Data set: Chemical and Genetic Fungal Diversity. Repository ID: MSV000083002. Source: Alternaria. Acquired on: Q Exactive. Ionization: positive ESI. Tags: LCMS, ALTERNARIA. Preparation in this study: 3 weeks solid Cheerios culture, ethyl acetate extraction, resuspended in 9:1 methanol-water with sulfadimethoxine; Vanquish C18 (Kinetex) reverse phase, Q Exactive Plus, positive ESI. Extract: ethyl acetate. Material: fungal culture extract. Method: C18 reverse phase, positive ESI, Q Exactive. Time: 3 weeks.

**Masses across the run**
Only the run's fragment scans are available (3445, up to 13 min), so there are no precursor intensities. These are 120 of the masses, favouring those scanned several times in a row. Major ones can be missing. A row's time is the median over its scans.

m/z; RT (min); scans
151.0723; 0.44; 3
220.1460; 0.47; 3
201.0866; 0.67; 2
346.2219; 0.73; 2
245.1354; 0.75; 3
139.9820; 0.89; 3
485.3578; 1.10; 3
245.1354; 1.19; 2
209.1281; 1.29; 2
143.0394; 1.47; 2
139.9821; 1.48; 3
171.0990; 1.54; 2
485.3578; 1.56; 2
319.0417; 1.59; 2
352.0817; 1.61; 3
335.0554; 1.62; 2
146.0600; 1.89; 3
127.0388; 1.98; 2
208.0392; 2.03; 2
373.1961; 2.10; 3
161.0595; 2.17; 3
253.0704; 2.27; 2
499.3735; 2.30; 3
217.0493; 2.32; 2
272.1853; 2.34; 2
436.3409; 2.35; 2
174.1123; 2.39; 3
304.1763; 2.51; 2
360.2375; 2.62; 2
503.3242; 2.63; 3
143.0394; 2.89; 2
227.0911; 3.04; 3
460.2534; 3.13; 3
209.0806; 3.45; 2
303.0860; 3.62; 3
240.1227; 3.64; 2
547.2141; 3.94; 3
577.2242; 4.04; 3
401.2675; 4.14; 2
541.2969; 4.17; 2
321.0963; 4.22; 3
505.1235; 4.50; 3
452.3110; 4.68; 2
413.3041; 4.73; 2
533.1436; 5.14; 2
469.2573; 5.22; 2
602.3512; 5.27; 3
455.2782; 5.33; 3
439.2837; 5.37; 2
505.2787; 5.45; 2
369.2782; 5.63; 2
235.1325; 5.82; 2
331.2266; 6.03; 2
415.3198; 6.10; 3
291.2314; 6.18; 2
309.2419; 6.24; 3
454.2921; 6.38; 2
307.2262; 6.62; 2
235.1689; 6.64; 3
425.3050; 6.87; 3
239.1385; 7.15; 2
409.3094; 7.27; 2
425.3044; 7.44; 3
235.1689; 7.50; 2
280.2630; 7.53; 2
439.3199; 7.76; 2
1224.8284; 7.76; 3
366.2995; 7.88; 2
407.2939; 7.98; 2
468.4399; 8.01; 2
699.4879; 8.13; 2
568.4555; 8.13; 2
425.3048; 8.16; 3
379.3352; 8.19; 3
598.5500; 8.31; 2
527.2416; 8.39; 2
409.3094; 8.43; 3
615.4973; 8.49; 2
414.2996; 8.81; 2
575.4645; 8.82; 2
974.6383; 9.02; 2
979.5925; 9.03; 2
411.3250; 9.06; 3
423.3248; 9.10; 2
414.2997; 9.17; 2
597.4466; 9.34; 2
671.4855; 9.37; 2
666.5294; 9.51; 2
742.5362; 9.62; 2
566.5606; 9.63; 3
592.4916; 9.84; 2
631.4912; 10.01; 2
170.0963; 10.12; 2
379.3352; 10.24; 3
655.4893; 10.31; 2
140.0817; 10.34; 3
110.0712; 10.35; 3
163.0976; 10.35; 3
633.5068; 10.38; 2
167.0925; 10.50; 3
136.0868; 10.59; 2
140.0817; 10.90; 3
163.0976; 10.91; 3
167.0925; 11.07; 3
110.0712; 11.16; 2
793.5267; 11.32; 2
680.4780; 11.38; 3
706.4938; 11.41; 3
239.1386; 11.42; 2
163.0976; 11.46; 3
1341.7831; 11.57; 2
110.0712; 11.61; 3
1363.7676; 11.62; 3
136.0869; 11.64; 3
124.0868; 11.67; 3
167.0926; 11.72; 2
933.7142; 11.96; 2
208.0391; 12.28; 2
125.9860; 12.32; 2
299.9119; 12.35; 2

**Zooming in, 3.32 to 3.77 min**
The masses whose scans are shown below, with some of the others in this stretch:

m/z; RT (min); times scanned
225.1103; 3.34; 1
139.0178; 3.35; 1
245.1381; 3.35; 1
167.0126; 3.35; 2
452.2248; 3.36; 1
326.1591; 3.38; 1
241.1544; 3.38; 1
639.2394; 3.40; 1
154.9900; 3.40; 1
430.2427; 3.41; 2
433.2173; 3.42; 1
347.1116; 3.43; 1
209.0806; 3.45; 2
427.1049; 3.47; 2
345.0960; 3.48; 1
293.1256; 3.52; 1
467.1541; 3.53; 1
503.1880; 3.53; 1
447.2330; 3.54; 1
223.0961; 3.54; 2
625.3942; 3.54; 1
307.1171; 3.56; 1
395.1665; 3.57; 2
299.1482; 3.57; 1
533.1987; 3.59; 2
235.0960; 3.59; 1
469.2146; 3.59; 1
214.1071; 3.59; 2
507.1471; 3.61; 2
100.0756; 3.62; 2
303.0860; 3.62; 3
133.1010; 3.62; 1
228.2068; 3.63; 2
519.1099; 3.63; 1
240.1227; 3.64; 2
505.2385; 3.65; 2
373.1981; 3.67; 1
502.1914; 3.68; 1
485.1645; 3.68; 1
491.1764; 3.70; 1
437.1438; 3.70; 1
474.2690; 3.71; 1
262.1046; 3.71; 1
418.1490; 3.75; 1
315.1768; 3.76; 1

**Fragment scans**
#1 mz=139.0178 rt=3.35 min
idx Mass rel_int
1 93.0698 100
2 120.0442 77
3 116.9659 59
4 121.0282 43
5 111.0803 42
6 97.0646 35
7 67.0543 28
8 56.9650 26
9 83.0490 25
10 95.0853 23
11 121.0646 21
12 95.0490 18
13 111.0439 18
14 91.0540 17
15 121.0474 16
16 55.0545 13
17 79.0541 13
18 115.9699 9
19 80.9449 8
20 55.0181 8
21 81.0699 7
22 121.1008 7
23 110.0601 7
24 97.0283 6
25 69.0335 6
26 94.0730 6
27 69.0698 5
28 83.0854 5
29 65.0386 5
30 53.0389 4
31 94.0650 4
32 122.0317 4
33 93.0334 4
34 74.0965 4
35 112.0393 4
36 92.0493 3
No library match. No formula scored well. By mass alone: 55.0545 C4H7+.

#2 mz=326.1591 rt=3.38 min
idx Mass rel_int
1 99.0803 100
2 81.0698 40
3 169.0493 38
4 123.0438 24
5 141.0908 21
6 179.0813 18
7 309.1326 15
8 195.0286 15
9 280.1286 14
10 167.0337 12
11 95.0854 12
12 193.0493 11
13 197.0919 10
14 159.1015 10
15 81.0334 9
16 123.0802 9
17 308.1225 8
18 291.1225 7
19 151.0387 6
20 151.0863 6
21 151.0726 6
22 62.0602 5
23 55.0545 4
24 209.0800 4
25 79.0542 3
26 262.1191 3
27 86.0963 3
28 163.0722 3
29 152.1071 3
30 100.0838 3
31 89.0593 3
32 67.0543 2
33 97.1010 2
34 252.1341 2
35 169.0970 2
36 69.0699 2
[M+NH4]+ of C16H20O6; best candidate, uncertain: 11-Hydroxycurvularin, CC1CCCC(O)CC(=O)c2c(O)cc(O)cc2CC(=O)O1. Confidence 0.52.
Annotated peaks: 81.0334 C5H5O+; 81.0698 C6H9+; 95.0854 C7H11+; 99.0803 C6H11O+; 123.0438 C7H7O2+; 123.0802 C8H11O+; 141.0908 C8H13O2+ (loss of C8H11NO4); 151.0387 C8H7O3+ (loss of C8H17NO3); 159.1015 C8H15O3+ (loss of C8H9NO3); 167.0337 C8H7O4+ (loss of C8H17NO2); 169.0493 C8H9O4+ (loss of C8H15NO2); 193.0493 C10H9O4+ (loss of C6H15NO2); 195.0286 C9H7O5+ (loss of C7H17NO); 291.1225 C16H19O5+ (loss of H2O + NH3); 309.1326 C16H21O6+ (loss of NH3)
Chance of each structure for C16H20O6 [M+NH4]+: 11-Hydroxycurvularin, CC1CCCC(O)CC(=O)c2c(O)cc(O)cc2CC(=O)O1 52%; Sumalactone A, CC(O)CC1CCCC(=O)c2c(O)cc(O)cc2CC(=O)O1 4%; Curvulone C, CC1CCCC(CC(=O)c2c(O)cc(O)cc2CC(=O)O)O1 3%; something else 41%

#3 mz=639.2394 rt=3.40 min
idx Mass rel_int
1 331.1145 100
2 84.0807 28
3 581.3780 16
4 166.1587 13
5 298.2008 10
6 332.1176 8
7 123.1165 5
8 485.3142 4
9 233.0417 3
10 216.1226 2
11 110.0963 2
Appears at about the same time as scan 2, and the two masses fit one molecule, C16H20O6, as [M+NH4]+ there and [2M+Na]+ here. Without that clue: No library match. Ranked ion formulas (unconfirmed): C30H43N2O9S2+, score 0.19. By mass alone: 166.1587 C11H20N+, 84.0807 C5H10N+.

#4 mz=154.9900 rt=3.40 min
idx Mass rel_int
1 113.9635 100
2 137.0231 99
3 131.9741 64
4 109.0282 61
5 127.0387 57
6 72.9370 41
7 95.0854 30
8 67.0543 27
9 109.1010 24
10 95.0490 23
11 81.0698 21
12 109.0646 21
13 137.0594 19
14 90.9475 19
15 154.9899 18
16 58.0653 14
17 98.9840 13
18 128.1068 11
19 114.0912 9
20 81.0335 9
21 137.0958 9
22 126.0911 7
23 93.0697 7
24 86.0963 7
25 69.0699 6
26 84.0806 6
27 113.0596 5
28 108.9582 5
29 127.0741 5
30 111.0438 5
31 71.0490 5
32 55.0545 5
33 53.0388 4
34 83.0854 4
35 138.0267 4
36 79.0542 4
Likely iron adduct ion: FeC4H7N2O+. Confidence 0.93.

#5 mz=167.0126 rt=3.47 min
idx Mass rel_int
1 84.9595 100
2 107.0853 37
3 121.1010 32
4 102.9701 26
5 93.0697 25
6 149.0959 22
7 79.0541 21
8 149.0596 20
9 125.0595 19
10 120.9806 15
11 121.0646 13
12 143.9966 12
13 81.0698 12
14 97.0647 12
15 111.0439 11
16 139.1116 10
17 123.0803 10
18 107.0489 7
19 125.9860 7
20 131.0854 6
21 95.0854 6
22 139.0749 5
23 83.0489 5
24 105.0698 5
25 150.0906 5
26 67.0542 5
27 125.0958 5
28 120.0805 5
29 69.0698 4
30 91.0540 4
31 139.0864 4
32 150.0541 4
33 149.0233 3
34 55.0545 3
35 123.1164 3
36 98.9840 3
Likely inorganic or metal-containing ion. This scan alone may not settle the call. Confidence 0.78.

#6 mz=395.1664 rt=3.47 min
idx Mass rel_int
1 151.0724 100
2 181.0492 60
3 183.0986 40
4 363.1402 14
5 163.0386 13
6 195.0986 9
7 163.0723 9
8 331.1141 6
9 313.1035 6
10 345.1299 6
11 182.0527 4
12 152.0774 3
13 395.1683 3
Ion C18H28NaO8+, likely [M+Na]+ of C18H28O8; structure open. This scan alone may not settle the call. Confidence 0.72.
Annotated peaks: 151.0724 C7H12NaO2+; 163.0386 C9H7O3+; 163.0723 C8H12NaO2+; 181.0492 C9H9O4+; 183.0986 C8H16NaO3+; 195.0986 C9H16NaO3+; 363.1402 C17H24NaO7+ (loss of CH4O); 395.1683 C18H28NaO8+ precursor

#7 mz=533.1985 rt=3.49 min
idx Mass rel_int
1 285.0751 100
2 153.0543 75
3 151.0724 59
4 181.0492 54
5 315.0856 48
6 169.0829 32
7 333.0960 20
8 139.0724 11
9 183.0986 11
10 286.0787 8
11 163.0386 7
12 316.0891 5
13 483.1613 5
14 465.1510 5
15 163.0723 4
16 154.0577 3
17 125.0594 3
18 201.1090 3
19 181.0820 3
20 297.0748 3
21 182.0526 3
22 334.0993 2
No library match. No formula scored well. By mass alone: 153.0543 C8H9O3+.

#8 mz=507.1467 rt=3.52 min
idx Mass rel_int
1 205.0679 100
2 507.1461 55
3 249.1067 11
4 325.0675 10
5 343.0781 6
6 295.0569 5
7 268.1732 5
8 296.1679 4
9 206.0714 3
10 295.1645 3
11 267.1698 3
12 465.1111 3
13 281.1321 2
Ion C22H28NaO12+, likely [M+Na]+ of C22H28O12; structure open. Confidence 0.71.
Annotated peaks: 205.0679 C6H14NaO6+; 295.0569 C15H12NaO5+; 325.0675 C16H14NaO6+ (loss of C6H14O6); 343.0781 C16H16NaO7+ (loss of C6H12O5); 507.1461 C22H28NaO12+ precursor

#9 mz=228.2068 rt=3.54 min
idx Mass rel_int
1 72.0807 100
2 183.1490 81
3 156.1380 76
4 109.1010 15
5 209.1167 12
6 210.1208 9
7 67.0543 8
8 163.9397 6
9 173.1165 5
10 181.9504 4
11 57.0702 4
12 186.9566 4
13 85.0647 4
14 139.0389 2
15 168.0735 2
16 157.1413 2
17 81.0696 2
Composition C12H26N3O+; not identified further. This scan alone may not settle the call. Confidence 0.94.
Annotated peaks: 57.0702 C4H9+ (loss of C8H17N3O); 67.0543 C5H7+ (loss of C7H19N3O); 72.0807 C4H10N+ (loss of C8H16N2O); 109.1010 C8H13+ (loss of C4H13N3O); 156.1380 C9H18NO+ (loss of C3H8N2); 183.1490 C10H19N2O+ (loss of C2H7N)

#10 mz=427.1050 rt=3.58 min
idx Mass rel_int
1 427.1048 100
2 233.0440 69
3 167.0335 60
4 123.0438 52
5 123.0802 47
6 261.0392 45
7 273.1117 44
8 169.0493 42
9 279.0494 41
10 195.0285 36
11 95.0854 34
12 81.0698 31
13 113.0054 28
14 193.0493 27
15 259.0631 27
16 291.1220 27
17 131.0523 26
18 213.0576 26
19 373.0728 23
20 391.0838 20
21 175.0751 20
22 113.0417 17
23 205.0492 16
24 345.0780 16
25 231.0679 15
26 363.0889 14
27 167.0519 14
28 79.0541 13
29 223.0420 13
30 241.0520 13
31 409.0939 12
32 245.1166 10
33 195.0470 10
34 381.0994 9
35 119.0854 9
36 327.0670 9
Composition C19H23O9S+; not identified further. Confidence 0.99.
Annotated peaks: 79.0541 C6H7+; 81.0698 C6H9+; 95.0854 C7H11+; 113.0054 C5H5OS+; 113.0417 C6H9S+; 119.0854 C9H11+; 123.0438 C7H7O2+; 123.0802 C8H11O+; 131.0523 C6H11OS+; 167.0335 C8H7O4+; 167.0519 C9H11OS+; 169.0493 C8H9O4+; 175.0751 C11H11O2+; 193.0493 C10H9O4+; 195.0285 C9H7O5+; 195.0470 C10H11O2S+; 205.0492 C11H9O4+; 213.0576 C10H13O3S+; 223.0420 C11H11O3S+; 231.0679 C10H15O4S+ (loss of C9H8O5); 233.0440 C12H9O5+ (loss of C7H14O4S); 241.0520 C11H13O4S+ (loss of C8H10O5); 245.1166 C15H17O3+ (loss of C4H6O6S); 259.0631 C11H15O5S+ (loss of C8H8O4); 261.0392 C13H9O6+ (loss of C6H14O3S); 273.1117 C16H17O4+ (loss of C3H6O5S); 279.0494 C13H11O7+ (loss of C6H12O2S); 291.1220 C16H19O5+ (loss of C3H4O4S); 327.0670 C18H15O4S+; 345.0780 C18H17O5S+; 363.0889 C18H19O6S+ (loss of CH2O2 + H2O); 373.0728 C19H17O6S+ (loss of 3 H2O); 381.0994 C18H21O7S+ (loss of CH2O2); 391.0838 C19H19O7S+ (loss of 2 H2O); 409.0939 C19H21O8S+ (loss of H2O); 427.1048 C19H23O9S+ precursor

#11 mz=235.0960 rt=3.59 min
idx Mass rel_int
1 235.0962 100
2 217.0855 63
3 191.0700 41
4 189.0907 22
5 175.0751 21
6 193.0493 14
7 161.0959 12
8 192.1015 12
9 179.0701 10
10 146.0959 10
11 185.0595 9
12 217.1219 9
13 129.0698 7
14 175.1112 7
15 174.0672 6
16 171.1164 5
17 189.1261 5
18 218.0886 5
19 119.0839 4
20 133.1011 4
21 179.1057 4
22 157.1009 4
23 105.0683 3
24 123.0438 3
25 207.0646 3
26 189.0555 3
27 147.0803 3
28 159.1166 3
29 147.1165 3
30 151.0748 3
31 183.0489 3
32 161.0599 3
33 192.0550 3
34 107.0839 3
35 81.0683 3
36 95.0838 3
Ion C13H15O4+, likely [M+H]+ of C13H14O4; structure open. Confidence 0.82.
Annotated peaks: 123.0438 C7H7O2+ (loss of C6H8O2); 129.0698 C10H9+ (loss of C3H6O4); 133.1011 C10H13+ (loss of C3H2O4); 147.0803 C10H11O+ (loss of C3H4O3); 147.1165 C11H15+ (loss of C2O4); 151.0748 C9H11O2+ (loss of C4H4O2); 157.1009 C12H13+ (loss of CH2O4); 161.0599 C10H9O2+ (loss of C3H6O2); 161.0959 C11H13O+ (loss of C2H2O3); 175.0751 C11H11O2+ (loss of C2H4O2); 179.0701 C10H11O3+ (loss of C3H4O); 179.1057 C11H15O2+ (loss of C2O2); 185.0595 C12H9O2+; 189.0907 C12H13O2+ (loss of CH2O2); 191.0700 C11H11O3+ (loss of C2H4O); 193.0493 C10H9O4+ (loss of C3H6); 207.0646 C11H11O4+ (loss of C2H4); 217.0855 C13H13O3+ (loss of H2O); 235.0962 C13H15O4+ precursor

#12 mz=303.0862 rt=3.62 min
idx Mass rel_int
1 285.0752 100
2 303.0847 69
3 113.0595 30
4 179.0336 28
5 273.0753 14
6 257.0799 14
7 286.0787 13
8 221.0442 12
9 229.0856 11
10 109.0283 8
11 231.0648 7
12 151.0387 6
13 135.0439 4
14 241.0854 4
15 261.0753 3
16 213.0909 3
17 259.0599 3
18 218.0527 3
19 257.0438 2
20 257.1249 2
Composition C16H15O6+; not identified further. Confidence 1.00.
Annotated peaks: 109.0283 C6H5O2+ (loss of C10H10O4); 113.0595 C6H9O2+ (loss of C10H6O4); 135.0439 C8H7O2+ (loss of C8H8O4); 151.0387 C8H7O3+ (loss of C8H8O3); 179.0336 C9H7O4+ (loss of C7H8O2); 221.0442 C11H9O5+ (loss of C5H6O); 229.0856 C14H13O3+ (loss of C2H2O3); 231.0648 C13H11O4+ (loss of C3H4O2); 241.0854 C15H13O3+ (loss of CH2O3); 257.0799 C15H13O4+ (loss of CH2O2); 273.0753 C15H13O5+ (loss of CH2O); 285.0752 C16H13O5+ (loss of H2O); 303.0847 C16H15O6+ precursor

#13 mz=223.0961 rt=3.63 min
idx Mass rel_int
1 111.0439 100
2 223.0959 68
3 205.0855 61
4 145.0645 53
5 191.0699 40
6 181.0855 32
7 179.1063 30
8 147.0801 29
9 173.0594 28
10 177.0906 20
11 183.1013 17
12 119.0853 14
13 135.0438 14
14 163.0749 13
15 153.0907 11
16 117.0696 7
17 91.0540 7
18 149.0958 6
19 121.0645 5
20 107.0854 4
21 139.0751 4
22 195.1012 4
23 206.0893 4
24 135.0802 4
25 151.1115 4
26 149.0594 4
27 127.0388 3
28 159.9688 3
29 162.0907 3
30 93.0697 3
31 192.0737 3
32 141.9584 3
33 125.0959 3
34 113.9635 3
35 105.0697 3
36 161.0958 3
Composition C12H15O4+; not identified further. Confidence 1.00.
Annotated peaks: 91.0540 C7H7+ (loss of C5H8O4); 107.0854 C8H11+ (loss of C4H4O4); 111.0439 C6H7O2+ (loss of C6H8O2); 117.0696 C9H9+ (loss of C3H6O4); 119.0853 C9H11+ (loss of C3H4O4); 121.0645 C8H9O+ (loss of C4H6O3); 135.0438 C8H7O2+ (loss of C4H8O2); 139.0751 C8H11O2+ (loss of C4H4O2); 145.0645 C10H9O+ (loss of C2H6O3); 147.0801 C10H11O+ (loss of C2H4O3); 149.0958 C10H13O+ (loss of C2H2O3); 153.0907 C9H13O2+ (loss of C3H2O2); 163.0749 C10H11O2+ (loss of C2H4O2); 173.0594 C11H9O2+; 177.0906 C11H13O2+ (loss of CH2O2); 179.1063 C11H15O2+ (loss of CO2); 181.0855 C10H13O3+ (loss of C2H2O); 191.0699 C11H11O3+ (loss of CH4O); 205.0855 C12H13O3+ (loss of H2O); 223.0959 C12H15O4+ precursor

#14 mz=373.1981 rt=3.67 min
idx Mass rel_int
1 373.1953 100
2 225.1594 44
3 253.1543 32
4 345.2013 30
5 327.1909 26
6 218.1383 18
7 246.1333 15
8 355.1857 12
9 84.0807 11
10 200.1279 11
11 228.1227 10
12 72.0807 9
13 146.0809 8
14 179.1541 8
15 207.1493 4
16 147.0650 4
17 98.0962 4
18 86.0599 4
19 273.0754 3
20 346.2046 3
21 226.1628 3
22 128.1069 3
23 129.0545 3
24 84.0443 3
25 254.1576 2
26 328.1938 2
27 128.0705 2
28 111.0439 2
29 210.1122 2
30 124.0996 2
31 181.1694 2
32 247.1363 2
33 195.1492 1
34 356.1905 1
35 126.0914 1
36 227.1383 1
Ion C17H29N2O7+, likely [M+H]+ of C17H28N2O7; structure open. Confidence 0.84.
Annotated peaks: 72.0807 C4H10N+; 84.0443 C4H6NO+; 84.0807 C5H10N+; 86.0599 C4H8NO+; 98.0962 C6H12N+; 111.0439 C6H7O2+; 128.0705 C6H10NO2+; 128.1069 C7H14NO+; 129.0545 C6H9O3+; 146.0809 C6H12NO3+; 147.0650 C6H11O4+; 179.1541 C11H19N2+ (loss of C6H10O7); 200.1279 C10H18NO3+ (loss of C7H11NO4); 207.1493 C12H19N2O+ (loss of C5H10O6); 210.1122 C11H16NO3+ (loss of C6H13NO4); 218.1383 C10H20NO4+ (loss of C7H9NO3); 225.1594 C12H21N2O2+ (loss of C5H8O5); 228.1227 C11H18NO4+ (loss of C6H11NO3); 246.1333 C11H20NO5+ (loss of C6H9NO2); 253.1543 C13H21N2O3+ (loss of C4H8O4); 327.1909 C16H27N2O5+ (loss of CH2O2); 345.2013 C16H29N2O6+ (loss of CO); 355.1857 C17H27N2O6+ (loss of H2O); 373.1953 C17H29N2O7+ precursor

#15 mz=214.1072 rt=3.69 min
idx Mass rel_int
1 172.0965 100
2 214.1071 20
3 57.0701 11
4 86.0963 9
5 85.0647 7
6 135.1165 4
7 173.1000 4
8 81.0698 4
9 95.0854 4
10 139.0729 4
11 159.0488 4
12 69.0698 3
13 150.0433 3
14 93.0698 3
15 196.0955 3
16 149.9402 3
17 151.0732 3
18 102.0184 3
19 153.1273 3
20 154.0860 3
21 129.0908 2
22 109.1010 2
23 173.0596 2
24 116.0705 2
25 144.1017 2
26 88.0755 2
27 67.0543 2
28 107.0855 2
Composition C10H16NO4+; not identified further. Confidence 1.00.
Annotated peaks: 57.0701 C4H9+ (loss of C6H7NO4); 81.0698 C6H9+ (loss of C4H7NO4); 85.0647 C5H9O+ (loss of C5H7NO3); 86.0963 C5H12N+ (loss of C5H4O4); 172.0965 C8H14NO3+ (loss of C2H2O); 214.1071 C10H16NO4+ precursor

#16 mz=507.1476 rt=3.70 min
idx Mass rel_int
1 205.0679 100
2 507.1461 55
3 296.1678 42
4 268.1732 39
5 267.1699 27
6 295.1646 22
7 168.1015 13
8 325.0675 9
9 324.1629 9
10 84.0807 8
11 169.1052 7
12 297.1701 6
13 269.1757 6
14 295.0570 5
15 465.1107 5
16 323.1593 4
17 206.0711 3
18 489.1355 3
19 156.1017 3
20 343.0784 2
Ion C22H28NaO12+, likely [M+Na]+ of C22H28O12; structure open.

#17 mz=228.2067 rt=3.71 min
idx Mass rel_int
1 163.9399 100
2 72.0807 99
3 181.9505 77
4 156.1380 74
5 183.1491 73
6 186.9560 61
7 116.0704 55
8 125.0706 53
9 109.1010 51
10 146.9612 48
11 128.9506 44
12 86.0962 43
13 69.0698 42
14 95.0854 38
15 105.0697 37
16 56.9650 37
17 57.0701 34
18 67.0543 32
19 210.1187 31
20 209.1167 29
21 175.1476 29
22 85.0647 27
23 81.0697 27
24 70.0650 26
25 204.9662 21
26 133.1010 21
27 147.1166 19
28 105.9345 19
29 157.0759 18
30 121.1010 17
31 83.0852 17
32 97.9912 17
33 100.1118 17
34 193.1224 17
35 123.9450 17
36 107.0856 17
Composition C12H26N3O+; not identified further. This scan alone may not settle the call. Confidence 0.94.
Annotated peaks: 57.0701 C4H9+ (loss of C8H17N3O); 67.0543 C5H7+ (loss of C7H19N3O); 69.0698 C5H9+ (loss of C7H17N3O); 70.0650 C4H8N+ (loss of C8H18N2O); 72.0807 C4H10N+ (loss of C8H16N2O); 81.0697 C6H9+ (loss of C6H17N3O); 83.0852 C6H11+ (loss of C6H15N3O); 85.0647 C5H9O+ (loss of C7H17N3); 86.0962 C5H12N+ (loss of C7H14N2O); 95.0854 C7H11+ (loss of C5H15N3O); 100.1118 C6H14N+ (loss of C6H12N2O); 105.0697 C8H9+; 107.0856 C8H11+; 109.1010 C8H13+ (loss of C4H13N3O); 125.0706 C6H9N2O+; 156.1380 C9H18NO+ (loss of C3H8N2); 183.1491 C10H19N2O+ (loss of C2H7N)

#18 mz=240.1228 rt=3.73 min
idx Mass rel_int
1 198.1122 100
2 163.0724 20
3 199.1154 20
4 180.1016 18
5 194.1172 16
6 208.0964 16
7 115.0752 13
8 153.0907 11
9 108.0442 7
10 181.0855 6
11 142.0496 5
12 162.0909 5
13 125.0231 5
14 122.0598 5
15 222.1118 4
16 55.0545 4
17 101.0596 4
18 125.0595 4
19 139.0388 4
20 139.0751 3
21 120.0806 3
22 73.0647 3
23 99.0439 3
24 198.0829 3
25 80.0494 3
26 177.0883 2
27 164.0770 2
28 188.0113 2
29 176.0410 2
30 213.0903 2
Ion C12H18NO4+, likely [M+H]+ of C12H17NO4; structure open. Confidence 0.96.
Annotated peaks: 55.0545 C4H7+ (loss of C8H11NO4); 108.0442 C6H6NO+ (loss of C6H12O3); 115.0752 C6H11O2+ (loss of C6H7NO2); 122.0598 C7H8NO+ (loss of C5H10O3); 125.0231 C6H5O3+ (loss of C6H13NO); 142.0496 C6H8NO3+ (loss of C6H10O); 153.0907 C9H13O2+ (loss of C3H5NO2); 162.0909 C10H12NO+ (loss of C2H6O3); 180.1016 C10H14NO2+ (loss of C2H4O2); 181.0855 C10H13O3+ (loss of C2H5NO); 194.1172 C11H16NO2+ (loss of CH2O2); 198.1122 C10H16NO3+ (loss of C2H2O); 208.0964 C11H14NO3+ (loss of CH4O); 222.1118 C12H16NO3+ (loss of H2O)

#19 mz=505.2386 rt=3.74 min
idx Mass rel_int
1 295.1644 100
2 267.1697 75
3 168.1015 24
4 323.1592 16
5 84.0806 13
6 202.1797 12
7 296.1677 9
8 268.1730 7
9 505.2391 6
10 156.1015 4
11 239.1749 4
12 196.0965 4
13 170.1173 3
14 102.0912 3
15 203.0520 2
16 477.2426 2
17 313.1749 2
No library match. Ranked ion formulas (unconfirmed): C23H41N2O6S2+, score 0.50. By mass alone: 84.0806 C5H10N+.

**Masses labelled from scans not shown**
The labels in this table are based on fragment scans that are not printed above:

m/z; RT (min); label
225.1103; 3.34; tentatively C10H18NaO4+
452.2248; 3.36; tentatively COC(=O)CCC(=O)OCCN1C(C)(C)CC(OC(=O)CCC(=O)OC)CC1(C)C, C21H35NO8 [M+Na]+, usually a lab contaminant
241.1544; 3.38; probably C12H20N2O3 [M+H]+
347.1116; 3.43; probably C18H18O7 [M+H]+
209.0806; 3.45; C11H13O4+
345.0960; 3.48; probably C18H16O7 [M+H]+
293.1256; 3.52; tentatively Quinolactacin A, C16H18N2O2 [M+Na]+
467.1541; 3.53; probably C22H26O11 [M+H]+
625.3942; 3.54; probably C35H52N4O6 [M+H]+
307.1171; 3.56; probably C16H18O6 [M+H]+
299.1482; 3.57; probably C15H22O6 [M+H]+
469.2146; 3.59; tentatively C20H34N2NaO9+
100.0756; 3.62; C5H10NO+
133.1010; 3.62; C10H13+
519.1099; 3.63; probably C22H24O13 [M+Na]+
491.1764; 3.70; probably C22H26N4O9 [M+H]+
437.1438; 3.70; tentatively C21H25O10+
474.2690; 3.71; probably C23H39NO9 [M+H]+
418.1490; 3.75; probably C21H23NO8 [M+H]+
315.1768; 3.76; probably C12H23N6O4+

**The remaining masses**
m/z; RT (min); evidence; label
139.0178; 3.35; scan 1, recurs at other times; not assigned (perhaps background, or a peak's tail)
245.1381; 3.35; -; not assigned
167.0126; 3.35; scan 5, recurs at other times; probably an inorganic or metal-containing ion (perhaps background, or a peak's tail)
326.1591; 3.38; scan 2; tentatively 11-Hydroxycurvularin, C16H20O6 [M+NH4]+
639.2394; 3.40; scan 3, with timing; probably [2M+Na]+ of the molecule that gives 326.1591 (tentatively 11-Hydroxycurvularin)
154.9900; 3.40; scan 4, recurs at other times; probably an iron adduct ion (perhaps background, or a peak's tail)
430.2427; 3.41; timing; probably [M+H]+ of the molecule that gives 452.2248 (C21H35NO8), usually a lab contaminant
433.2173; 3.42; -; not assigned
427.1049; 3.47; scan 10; C19H23O9S+
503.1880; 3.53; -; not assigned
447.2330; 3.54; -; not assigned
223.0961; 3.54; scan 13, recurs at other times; C12H15O4+ (perhaps background, or a peak's tail)
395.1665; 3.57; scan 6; probably C18H28O8 [M+Na]+
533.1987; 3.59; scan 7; not assigned
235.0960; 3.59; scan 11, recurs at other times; probably C13H14O4 [M+H]+ (perhaps background, or a peak's tail)
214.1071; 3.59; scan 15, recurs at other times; C10H16NO4+ (perhaps background, or a peak's tail)
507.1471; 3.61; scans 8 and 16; probably C22H28O12 [M+Na]+
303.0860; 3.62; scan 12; C16H15O6+
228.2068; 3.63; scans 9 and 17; probably C12H26N3O+
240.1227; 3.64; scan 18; probably C12H17NO4 [M+H]+
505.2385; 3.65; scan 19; not assigned
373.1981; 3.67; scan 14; probably C17H28N2O7 [M+H]+
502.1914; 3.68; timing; probably [M+NH4]+ of the molecule that gives 507.1471 (C22H28O12)
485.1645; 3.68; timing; probably [M+H]+ of the molecule that gives 507.1471 (C22H28O12)
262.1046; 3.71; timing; probably [M+Na]+ of the molecule that gives 240.1227 (C12H17NO4)

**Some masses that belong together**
- At 3.36 min, 2 masses probably come from one molecule, tentatively COC(=O)CCC(=O)OCCN1C(C)(C)CC(OC(=O)CCC(=O)OC)CC1(C)C (C21H35NO8), usually a lab contaminant: 452.2248 [M+Na]+ and 430.2427 [M+H]+.
- At 3.38 min, 2 masses probably come from one molecule, tentatively 11-Hydroxycurvularin (C16H20O6): 326.1591 [M+NH4]+ and 639.2394 [2M+Na]+.
- At 3.61 min, 3 masses probably come from one molecule, C22H28O12: 507.1471 [M+Na]+, 485.1645 [M+H]+ and 502.1914 [M+NH4]+.
- At 3.64 min, 2 masses probably come from one molecule, C12H17NO4: 240.1227 [M+H]+ and 262.1046 [M+Na]+.